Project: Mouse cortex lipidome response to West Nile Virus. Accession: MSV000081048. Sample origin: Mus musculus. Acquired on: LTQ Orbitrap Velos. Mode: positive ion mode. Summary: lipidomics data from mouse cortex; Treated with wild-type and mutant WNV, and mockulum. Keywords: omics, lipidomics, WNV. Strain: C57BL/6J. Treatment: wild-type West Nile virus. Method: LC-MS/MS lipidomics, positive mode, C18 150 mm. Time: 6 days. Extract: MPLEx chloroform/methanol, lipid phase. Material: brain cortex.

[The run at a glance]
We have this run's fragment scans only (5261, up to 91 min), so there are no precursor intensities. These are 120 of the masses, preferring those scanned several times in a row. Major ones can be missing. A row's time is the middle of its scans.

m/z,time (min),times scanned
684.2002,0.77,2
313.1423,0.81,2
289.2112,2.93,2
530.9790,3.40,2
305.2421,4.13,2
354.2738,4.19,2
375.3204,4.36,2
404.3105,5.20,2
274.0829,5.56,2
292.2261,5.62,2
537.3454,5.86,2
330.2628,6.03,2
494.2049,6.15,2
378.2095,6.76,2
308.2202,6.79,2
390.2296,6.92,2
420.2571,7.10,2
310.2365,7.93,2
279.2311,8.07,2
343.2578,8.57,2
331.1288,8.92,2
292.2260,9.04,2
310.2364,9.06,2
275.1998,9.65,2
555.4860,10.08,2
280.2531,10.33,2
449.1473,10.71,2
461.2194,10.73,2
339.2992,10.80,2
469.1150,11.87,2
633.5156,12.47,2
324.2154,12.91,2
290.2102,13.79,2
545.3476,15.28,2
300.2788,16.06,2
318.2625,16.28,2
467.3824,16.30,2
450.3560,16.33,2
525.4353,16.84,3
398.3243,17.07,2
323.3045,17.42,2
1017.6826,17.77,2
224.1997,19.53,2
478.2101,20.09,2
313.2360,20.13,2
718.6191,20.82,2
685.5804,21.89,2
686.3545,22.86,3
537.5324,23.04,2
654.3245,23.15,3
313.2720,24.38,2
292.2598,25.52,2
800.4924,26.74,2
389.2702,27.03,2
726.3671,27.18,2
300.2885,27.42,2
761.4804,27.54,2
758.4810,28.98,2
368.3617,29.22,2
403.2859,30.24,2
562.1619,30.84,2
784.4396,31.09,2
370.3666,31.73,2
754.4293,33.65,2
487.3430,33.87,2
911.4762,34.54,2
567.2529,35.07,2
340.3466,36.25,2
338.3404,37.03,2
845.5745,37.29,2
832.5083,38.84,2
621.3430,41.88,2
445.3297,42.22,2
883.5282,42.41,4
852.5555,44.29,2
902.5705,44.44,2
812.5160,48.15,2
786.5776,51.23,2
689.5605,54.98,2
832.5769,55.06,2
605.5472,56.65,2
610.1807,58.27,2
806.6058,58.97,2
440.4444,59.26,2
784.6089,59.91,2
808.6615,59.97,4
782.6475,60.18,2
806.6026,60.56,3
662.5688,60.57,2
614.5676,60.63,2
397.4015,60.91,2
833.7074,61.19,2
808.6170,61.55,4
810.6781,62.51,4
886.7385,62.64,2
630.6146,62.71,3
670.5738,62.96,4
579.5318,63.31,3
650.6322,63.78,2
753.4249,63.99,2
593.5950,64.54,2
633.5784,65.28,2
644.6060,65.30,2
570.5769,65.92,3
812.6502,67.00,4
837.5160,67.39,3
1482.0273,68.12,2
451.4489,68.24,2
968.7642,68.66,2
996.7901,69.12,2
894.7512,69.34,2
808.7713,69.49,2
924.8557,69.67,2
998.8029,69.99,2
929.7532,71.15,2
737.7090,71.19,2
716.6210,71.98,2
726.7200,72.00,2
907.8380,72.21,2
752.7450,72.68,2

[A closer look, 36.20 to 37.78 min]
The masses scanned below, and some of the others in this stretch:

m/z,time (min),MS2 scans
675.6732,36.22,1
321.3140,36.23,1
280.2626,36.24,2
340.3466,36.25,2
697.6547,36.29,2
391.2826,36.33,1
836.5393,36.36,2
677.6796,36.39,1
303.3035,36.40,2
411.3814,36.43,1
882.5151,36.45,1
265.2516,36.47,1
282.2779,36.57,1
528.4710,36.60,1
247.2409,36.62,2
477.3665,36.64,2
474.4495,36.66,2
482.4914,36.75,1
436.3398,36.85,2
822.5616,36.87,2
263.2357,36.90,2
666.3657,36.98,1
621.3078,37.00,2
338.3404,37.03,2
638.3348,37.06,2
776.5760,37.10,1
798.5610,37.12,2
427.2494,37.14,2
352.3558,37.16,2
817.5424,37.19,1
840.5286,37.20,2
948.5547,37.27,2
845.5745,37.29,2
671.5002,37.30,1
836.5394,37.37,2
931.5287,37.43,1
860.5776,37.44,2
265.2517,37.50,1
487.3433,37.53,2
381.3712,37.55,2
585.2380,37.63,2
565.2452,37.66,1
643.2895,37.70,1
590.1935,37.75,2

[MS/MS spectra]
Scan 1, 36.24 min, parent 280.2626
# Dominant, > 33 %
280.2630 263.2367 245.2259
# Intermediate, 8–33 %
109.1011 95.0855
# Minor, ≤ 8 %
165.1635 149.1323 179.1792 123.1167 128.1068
The ion is C18H34NO+. Confidence 1.00. Class: Fatty Acyls.
Peak assignments:
m/z 95.0855 C7H11+
m/z 109.1011 C8H13+
m/z 123.1167 C9H15+
m/z 128.1068 C7H14NO+
m/z 149.1323 C11H17+
m/z 165.1635 C12H21+
m/z 179.1792 C13H23+
m/z 245.2259 C18H29+
m/z 263.2367 C18H31O+
m/z 280.2630 precursor

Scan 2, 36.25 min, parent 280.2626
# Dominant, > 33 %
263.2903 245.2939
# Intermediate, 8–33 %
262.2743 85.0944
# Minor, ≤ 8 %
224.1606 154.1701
The ion is C18H34NO+. This scan alone may not settle the call. Much of the strong signal is not assigned to this ion.

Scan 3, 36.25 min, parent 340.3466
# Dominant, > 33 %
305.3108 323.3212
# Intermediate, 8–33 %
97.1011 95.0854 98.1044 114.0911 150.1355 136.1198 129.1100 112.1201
Neutral losses: NH3 to 323.3212, H2O + NH3 to 305.3108. By mass alone: 114.0911 C6H12NO+, 97.1011 C7H13+, 95.0854 C7H11+.

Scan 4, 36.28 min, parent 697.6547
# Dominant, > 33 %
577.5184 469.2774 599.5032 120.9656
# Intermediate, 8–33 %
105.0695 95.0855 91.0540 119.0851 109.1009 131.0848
By mass alone: 131.0848 C10H11+, 119.0851 C9H11+, 109.1009 C8H13+, 105.0695 C8H9+, 95.0855 C7H11+, 91.0540 C7H7+. Commonly read as 91.0540 (benzyl or tropylium), though other structures fit.

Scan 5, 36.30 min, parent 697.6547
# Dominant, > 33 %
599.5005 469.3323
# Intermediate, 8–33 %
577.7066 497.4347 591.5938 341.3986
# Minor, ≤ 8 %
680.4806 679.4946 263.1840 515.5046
Best ion formula, uncertain: C44H86N2NaO2+. This ion alone may not settle the call.

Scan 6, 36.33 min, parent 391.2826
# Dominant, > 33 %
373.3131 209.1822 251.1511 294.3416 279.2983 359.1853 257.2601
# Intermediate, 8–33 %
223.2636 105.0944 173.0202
Best ion formula, uncertain: C24H39O4+. This scan alone may not settle the call.

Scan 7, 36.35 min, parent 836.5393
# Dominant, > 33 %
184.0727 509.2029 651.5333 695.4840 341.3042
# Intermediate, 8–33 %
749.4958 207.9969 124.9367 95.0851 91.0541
Fragments are those of a phosphatidylserine. Mass fits PS 40:6, C46H78NO10P, as [M+H]+. Sum composition; the individual chains are not resolved.
Peak assignments:
m/z 91.0541 C7H7+
m/z 95.0851 C7H11+
m/z 341.3042 C21H41O3+

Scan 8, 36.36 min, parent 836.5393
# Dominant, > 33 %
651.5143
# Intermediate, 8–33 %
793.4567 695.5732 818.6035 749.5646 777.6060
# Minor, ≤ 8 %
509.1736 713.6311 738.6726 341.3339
A weak lead: PS 40:5;O, C46H80NO11P, [M+H-H2O]+. Confidence 0.56.

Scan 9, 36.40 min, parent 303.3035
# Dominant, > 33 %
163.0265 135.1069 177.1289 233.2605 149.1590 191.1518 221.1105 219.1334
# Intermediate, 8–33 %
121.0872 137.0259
The ion is C22H39+. This scan alone may not settle the call. Much of the strong signal is not assigned to this ion.

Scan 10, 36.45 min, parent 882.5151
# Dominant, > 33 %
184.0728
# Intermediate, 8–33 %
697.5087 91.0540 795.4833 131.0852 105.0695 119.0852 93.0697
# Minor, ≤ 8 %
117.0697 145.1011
By mass alone: 145.1011 C11H13+, 131.0852 C10H11+, 119.0852 C9H11+, 117.0697 C9H9+, 105.0695 C8H9+, 93.0697 C7H9+, 91.0540 C7H7+. Commonly read as 91.0540 (benzyl or tropylium), though other structures fit.

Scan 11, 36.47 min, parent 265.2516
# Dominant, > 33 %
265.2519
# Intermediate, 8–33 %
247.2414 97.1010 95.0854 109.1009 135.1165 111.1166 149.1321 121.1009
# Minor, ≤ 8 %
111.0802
The ion is C18H33O+. Confidence 1.00. Class: Fatty Acyls.
Peak assignments:
m/z 95.0854 C7H11+
m/z 97.1010 C7H13+
m/z 109.1009 C8H13+
m/z 111.0802 C7H11O+
m/z 111.1166 C8H15+
m/z 121.1009 C9H13+
m/z 135.1165 C10H15+
m/z 149.1321 C11H17+
m/z 247.2414 C18H31+
m/z 265.2519 precursor

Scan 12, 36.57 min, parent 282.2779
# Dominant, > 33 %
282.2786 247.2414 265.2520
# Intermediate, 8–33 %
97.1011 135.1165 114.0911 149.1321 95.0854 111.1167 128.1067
A weak lead: FA 18:1 amide, C18H35NO, [M+H]+. Confidence 0.50.
Peak assignments:
m/z 95.0854 C7H11+
m/z 97.1011 C7H13+
m/z 111.1167 C8H15+
m/z 114.0911 C6H12NO+
m/z 128.1067 C7H14NO+
m/z 135.1165 C10H15+
m/z 149.1321 C11H17+
m/z 247.2414 C18H31+
m/z 265.2520 C18H33O+
m/z 282.2786 precursor

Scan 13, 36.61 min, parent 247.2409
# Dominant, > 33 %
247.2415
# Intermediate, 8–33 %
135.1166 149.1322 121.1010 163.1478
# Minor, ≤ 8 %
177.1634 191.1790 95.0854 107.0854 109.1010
The ion is C18H31+. May be an in-source fragment. Confidence 1.00.
Peak assignments:
m/z 95.0854 C7H11+
m/z 107.0854 C8H11+
m/z 109.1010 C8H13+
m/z 121.1010 C9H13+
m/z 135.1166 C10H15+
m/z 149.1322 C11H17+
m/z 163.1478 C12H19+
m/z 177.1634 C13H21+
m/z 191.1790 C14H23+
m/z 247.2415 precursor

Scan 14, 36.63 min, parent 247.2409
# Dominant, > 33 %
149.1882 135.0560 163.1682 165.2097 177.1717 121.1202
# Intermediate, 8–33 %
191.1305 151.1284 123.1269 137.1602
The ion is C18H31+. This scan alone may not settle the call. Much of the strong signal is not assigned to this ion.

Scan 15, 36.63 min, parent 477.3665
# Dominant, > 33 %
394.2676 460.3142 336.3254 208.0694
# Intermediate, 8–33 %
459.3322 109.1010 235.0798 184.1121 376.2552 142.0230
Best ion formula, uncertain: C28H49N2O4+. This scan alone may not settle the call.

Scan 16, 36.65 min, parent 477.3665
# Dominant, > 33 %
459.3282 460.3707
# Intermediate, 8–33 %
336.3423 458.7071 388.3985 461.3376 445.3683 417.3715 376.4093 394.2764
Best ion formula, uncertain: C28H49N2O4+. This scan alone may not settle the call. Much of the strong signal is not assigned to this ion.

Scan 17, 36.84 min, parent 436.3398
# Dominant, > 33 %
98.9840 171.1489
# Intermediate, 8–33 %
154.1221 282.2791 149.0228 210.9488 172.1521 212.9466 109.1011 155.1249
Best ion formula, uncertain: C26H46NO4+. This scan alone may not settle the call. Much of the strong signal is not assigned to this ion.

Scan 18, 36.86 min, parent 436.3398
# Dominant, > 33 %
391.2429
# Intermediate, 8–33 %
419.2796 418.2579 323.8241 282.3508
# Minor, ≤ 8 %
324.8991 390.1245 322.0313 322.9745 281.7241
Best ion formula, uncertain: C26H46NO4+. This scan alone may not settle the call. Much of the strong signal is not assigned to this ion.

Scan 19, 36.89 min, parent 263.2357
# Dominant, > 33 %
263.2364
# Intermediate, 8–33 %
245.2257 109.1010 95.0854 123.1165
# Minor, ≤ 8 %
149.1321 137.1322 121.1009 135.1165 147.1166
The ion is C18H31O+. Confidence 1.00. Class: Fatty Acyls.
Peak assignments:
m/z 95.0854 C7H11+
m/z 109.1010 C8H13+
m/z 121.1009 C9H13+
m/z 123.1165 C9H15+
m/z 135.1165 C10H15+
m/z 137.1322 C10H17+
m/z 147.1166 C11H15+
m/z 149.1321 C11H17+
m/z 245.2257 C18H29+
m/z 263.2364 precursor

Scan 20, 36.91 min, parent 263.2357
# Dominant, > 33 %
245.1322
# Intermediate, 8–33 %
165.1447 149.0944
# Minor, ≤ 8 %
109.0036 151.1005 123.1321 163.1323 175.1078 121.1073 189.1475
The ion is C18H31O+. This scan alone may not settle the call. Much of the strong signal is not assigned to this ion.

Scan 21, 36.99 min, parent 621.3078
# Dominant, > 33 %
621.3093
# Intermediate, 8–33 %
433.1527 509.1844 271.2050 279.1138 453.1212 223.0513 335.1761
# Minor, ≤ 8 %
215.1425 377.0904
C33H51O7P2+; most likely C33H50O7P2 as [M+H]+. No structure assigned. Confidence 0.96. Class: Benzene and substituted derivatives.
Peak assignments:
m/z 215.1425 C15H19O+
m/z 223.0513 C11H12O3P+
m/z 271.2050 C19H27O+
m/z 279.1138 C15H20O3P+
m/z 335.1761 C19H28O3P+
m/z 377.0904 C15H23O7P2+
m/z 433.1527 C19H31O7P2+
m/z 453.1212 C21H27O7P2+
m/z 509.1844 C25H35O7P2+
m/z 621.3093 precursor

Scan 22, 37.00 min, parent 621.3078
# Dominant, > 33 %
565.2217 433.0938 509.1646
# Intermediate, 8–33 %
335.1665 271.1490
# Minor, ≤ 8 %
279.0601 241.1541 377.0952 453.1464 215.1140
The ion is C33H51O7P2+. This scan alone may not settle the call.

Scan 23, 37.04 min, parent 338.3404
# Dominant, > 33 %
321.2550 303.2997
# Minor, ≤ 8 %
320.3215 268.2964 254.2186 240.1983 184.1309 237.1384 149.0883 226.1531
The ion is C22H44NO+. This scan alone may not settle the call. Much of the strong signal is not assigned to this ion.

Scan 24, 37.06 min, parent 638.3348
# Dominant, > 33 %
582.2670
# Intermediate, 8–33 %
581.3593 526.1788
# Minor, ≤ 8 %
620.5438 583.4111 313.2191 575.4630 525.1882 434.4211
Best ion formula, uncertain: C33H54NO7P2+. This ion alone may not settle the call. Much of the strong signal is not assigned to this ion.

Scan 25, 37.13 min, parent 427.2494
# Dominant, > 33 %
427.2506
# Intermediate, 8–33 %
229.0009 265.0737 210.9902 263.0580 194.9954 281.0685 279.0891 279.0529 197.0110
No confident match or formula.

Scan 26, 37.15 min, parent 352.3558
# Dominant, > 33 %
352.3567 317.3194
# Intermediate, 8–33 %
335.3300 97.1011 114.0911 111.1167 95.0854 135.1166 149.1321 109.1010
A weak lead: FA 23:1 amide, C23H45NO, [M+H]+. Confidence 0.52.
Peak assignments:
m/z 95.0854 C7H11+
m/z 97.1011 C7H13+
m/z 109.1010 C8H13+
m/z 111.1167 C8H15+
m/z 114.0911 C6H12NO+
m/z 135.1166 C10H15+
m/z 149.1321 C11H17+
m/z 317.3194 C23H41+
m/z 335.3300 C23H43O+
m/z 352.3567 precursor

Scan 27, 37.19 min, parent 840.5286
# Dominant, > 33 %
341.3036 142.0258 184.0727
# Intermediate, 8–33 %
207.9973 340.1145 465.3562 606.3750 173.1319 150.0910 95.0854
By mass alone: 173.1319 C13H17+, 95.0854 C7H11+.

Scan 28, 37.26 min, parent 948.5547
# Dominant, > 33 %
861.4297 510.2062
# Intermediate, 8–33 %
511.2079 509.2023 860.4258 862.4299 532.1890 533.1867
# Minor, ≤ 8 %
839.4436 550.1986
Best ion formula, uncertain: C51H83NO13P+. This ion alone may not settle the call. Much of the strong signal is not assigned to this ion.

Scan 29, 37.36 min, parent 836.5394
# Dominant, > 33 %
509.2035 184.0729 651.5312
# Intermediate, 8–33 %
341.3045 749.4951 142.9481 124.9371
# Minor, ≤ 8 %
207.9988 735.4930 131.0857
Fragments are those of a phosphatidylserine. Mass fits PS 40:6, C46H78NO10P, as [M+H]+.
Peak assignments:
m/z 131.0857 C10H11+
m/z 341.3045 C21H41O3+
m/z 735.4930 C42H72O8P+

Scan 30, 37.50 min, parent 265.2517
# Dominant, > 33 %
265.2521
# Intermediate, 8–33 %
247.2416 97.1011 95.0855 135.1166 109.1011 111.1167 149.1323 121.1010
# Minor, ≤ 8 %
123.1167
The ion is C18H33O+. Confidence 1.00. Class: Fatty Acyls.
Peak assignments:
m/z 95.0855 C7H11+
m/z 97.1011 C7H13+
m/z 109.1011 C8H13+
m/z 111.1167 C8H15+
m/z 121.1010 C9H13+
m/z 123.1167 C9H15+
m/z 135.1166 C10H15+
m/z 149.1323 C11H17+
m/z 247.2416 C18H31+
m/z 265.2521 precursor

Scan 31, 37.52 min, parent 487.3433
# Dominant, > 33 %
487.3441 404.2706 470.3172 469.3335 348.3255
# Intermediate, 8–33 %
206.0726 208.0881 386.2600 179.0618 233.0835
Neutral losses: NH3 to 470.3172, H2O to 469.3335. Ranked ion formulas (unconfirmed): C30H48ClN2O+ 0.21.

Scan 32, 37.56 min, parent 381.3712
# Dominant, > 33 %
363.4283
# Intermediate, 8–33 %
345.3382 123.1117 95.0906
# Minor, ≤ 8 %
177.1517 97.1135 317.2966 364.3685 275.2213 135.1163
The ion is C25H49O2+. This scan alone may not settle the call.

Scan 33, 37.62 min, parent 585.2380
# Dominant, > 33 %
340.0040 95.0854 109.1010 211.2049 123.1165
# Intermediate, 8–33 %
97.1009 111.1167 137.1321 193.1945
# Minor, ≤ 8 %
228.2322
By mass alone: 137.1321 C10H17+, 123.1165 C9H15+, 111.1167 C8H15+, 109.1010 C8H13+, 97.1009 C7H13+, 95.0854 C7H11+.

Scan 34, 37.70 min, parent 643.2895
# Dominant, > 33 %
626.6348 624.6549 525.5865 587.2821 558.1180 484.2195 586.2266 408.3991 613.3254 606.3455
The ion is C33H50NaO7P2+. This ion alone may not settle the call.

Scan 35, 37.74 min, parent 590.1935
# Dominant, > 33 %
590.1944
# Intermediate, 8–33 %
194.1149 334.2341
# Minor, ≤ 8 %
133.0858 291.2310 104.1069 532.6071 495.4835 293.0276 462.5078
By mass alone: 133.0858 C6H13O3+, 104.1069 C5H14NO+. Commonly read as 133.0858 (polyethylene glycol unit), 104.1069 (choline), though other structures fit.

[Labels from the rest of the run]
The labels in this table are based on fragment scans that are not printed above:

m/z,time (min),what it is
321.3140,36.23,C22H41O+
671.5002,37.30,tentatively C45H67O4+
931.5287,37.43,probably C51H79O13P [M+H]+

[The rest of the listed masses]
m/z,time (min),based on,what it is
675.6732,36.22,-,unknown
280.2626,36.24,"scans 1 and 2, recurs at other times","C18H34NO+ (perhaps background, or a peak's tail)"
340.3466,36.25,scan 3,unknown
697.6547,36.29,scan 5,tentatively C44H86N2NaO2+
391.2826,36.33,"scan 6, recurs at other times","tentatively C24H39O4+ (perhaps background, or a peak's tail)"
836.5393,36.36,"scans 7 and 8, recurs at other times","PS 40:6, C46H78NO10P [M+H]+ (perhaps background, or a peak's tail)"
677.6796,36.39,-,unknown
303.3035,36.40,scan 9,probably C22H39+ (the spectrum may be mixed)
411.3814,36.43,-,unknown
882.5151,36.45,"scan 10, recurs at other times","unknown (perhaps background, or a peak's tail)"
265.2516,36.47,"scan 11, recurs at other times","C18H33O+ (perhaps background, or a peak's tail)"
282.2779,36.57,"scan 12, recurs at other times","tentatively FA 18:1 amide, C18H35NO [M+H]+, usually a lab contaminant (perhaps background, or a peak's tail)"
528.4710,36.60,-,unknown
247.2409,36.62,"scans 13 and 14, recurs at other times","C18H31+ (perhaps background, or a peak's tail)"
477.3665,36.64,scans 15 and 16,tentatively C28H49N2O4+
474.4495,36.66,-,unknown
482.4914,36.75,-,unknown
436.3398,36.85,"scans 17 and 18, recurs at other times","tentatively C26H46NO4+ (the spectrum may be mixed) (perhaps background, or a peak's tail)"
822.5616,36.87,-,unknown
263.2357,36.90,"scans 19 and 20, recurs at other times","C18H31O+ (perhaps background, or a peak's tail)"
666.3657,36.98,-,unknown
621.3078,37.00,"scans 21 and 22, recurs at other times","probably C33H50O7P2 [M+H]+ (perhaps background, or a peak's tail)"
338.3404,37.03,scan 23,probably C22H44NO+ (the spectrum may be mixed)
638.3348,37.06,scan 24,tentatively C33H54NO7P2+ (the spectrum may be mixed)
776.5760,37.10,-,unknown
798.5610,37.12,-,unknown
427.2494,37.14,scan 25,unknown
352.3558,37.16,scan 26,"tentatively FA 23:1 amide, C23H45NO [M+H]+, usually a lab contaminant"
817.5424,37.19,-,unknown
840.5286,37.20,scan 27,unknown
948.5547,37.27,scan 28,tentatively C51H83NO13P+ (the spectrum may be mixed)
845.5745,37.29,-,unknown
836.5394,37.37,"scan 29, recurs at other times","PS 40:6, C46H78NO10P [M+H]+ (perhaps background, or a peak's tail)"
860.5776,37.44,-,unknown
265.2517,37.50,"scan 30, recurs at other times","C18H33O+ (perhaps background, or a peak's tail)"
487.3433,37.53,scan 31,unknown
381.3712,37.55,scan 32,probably C25H49O2+
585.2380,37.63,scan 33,unknown
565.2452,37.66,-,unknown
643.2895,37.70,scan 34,probably C33H50NaO7P2+
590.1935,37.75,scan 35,unknown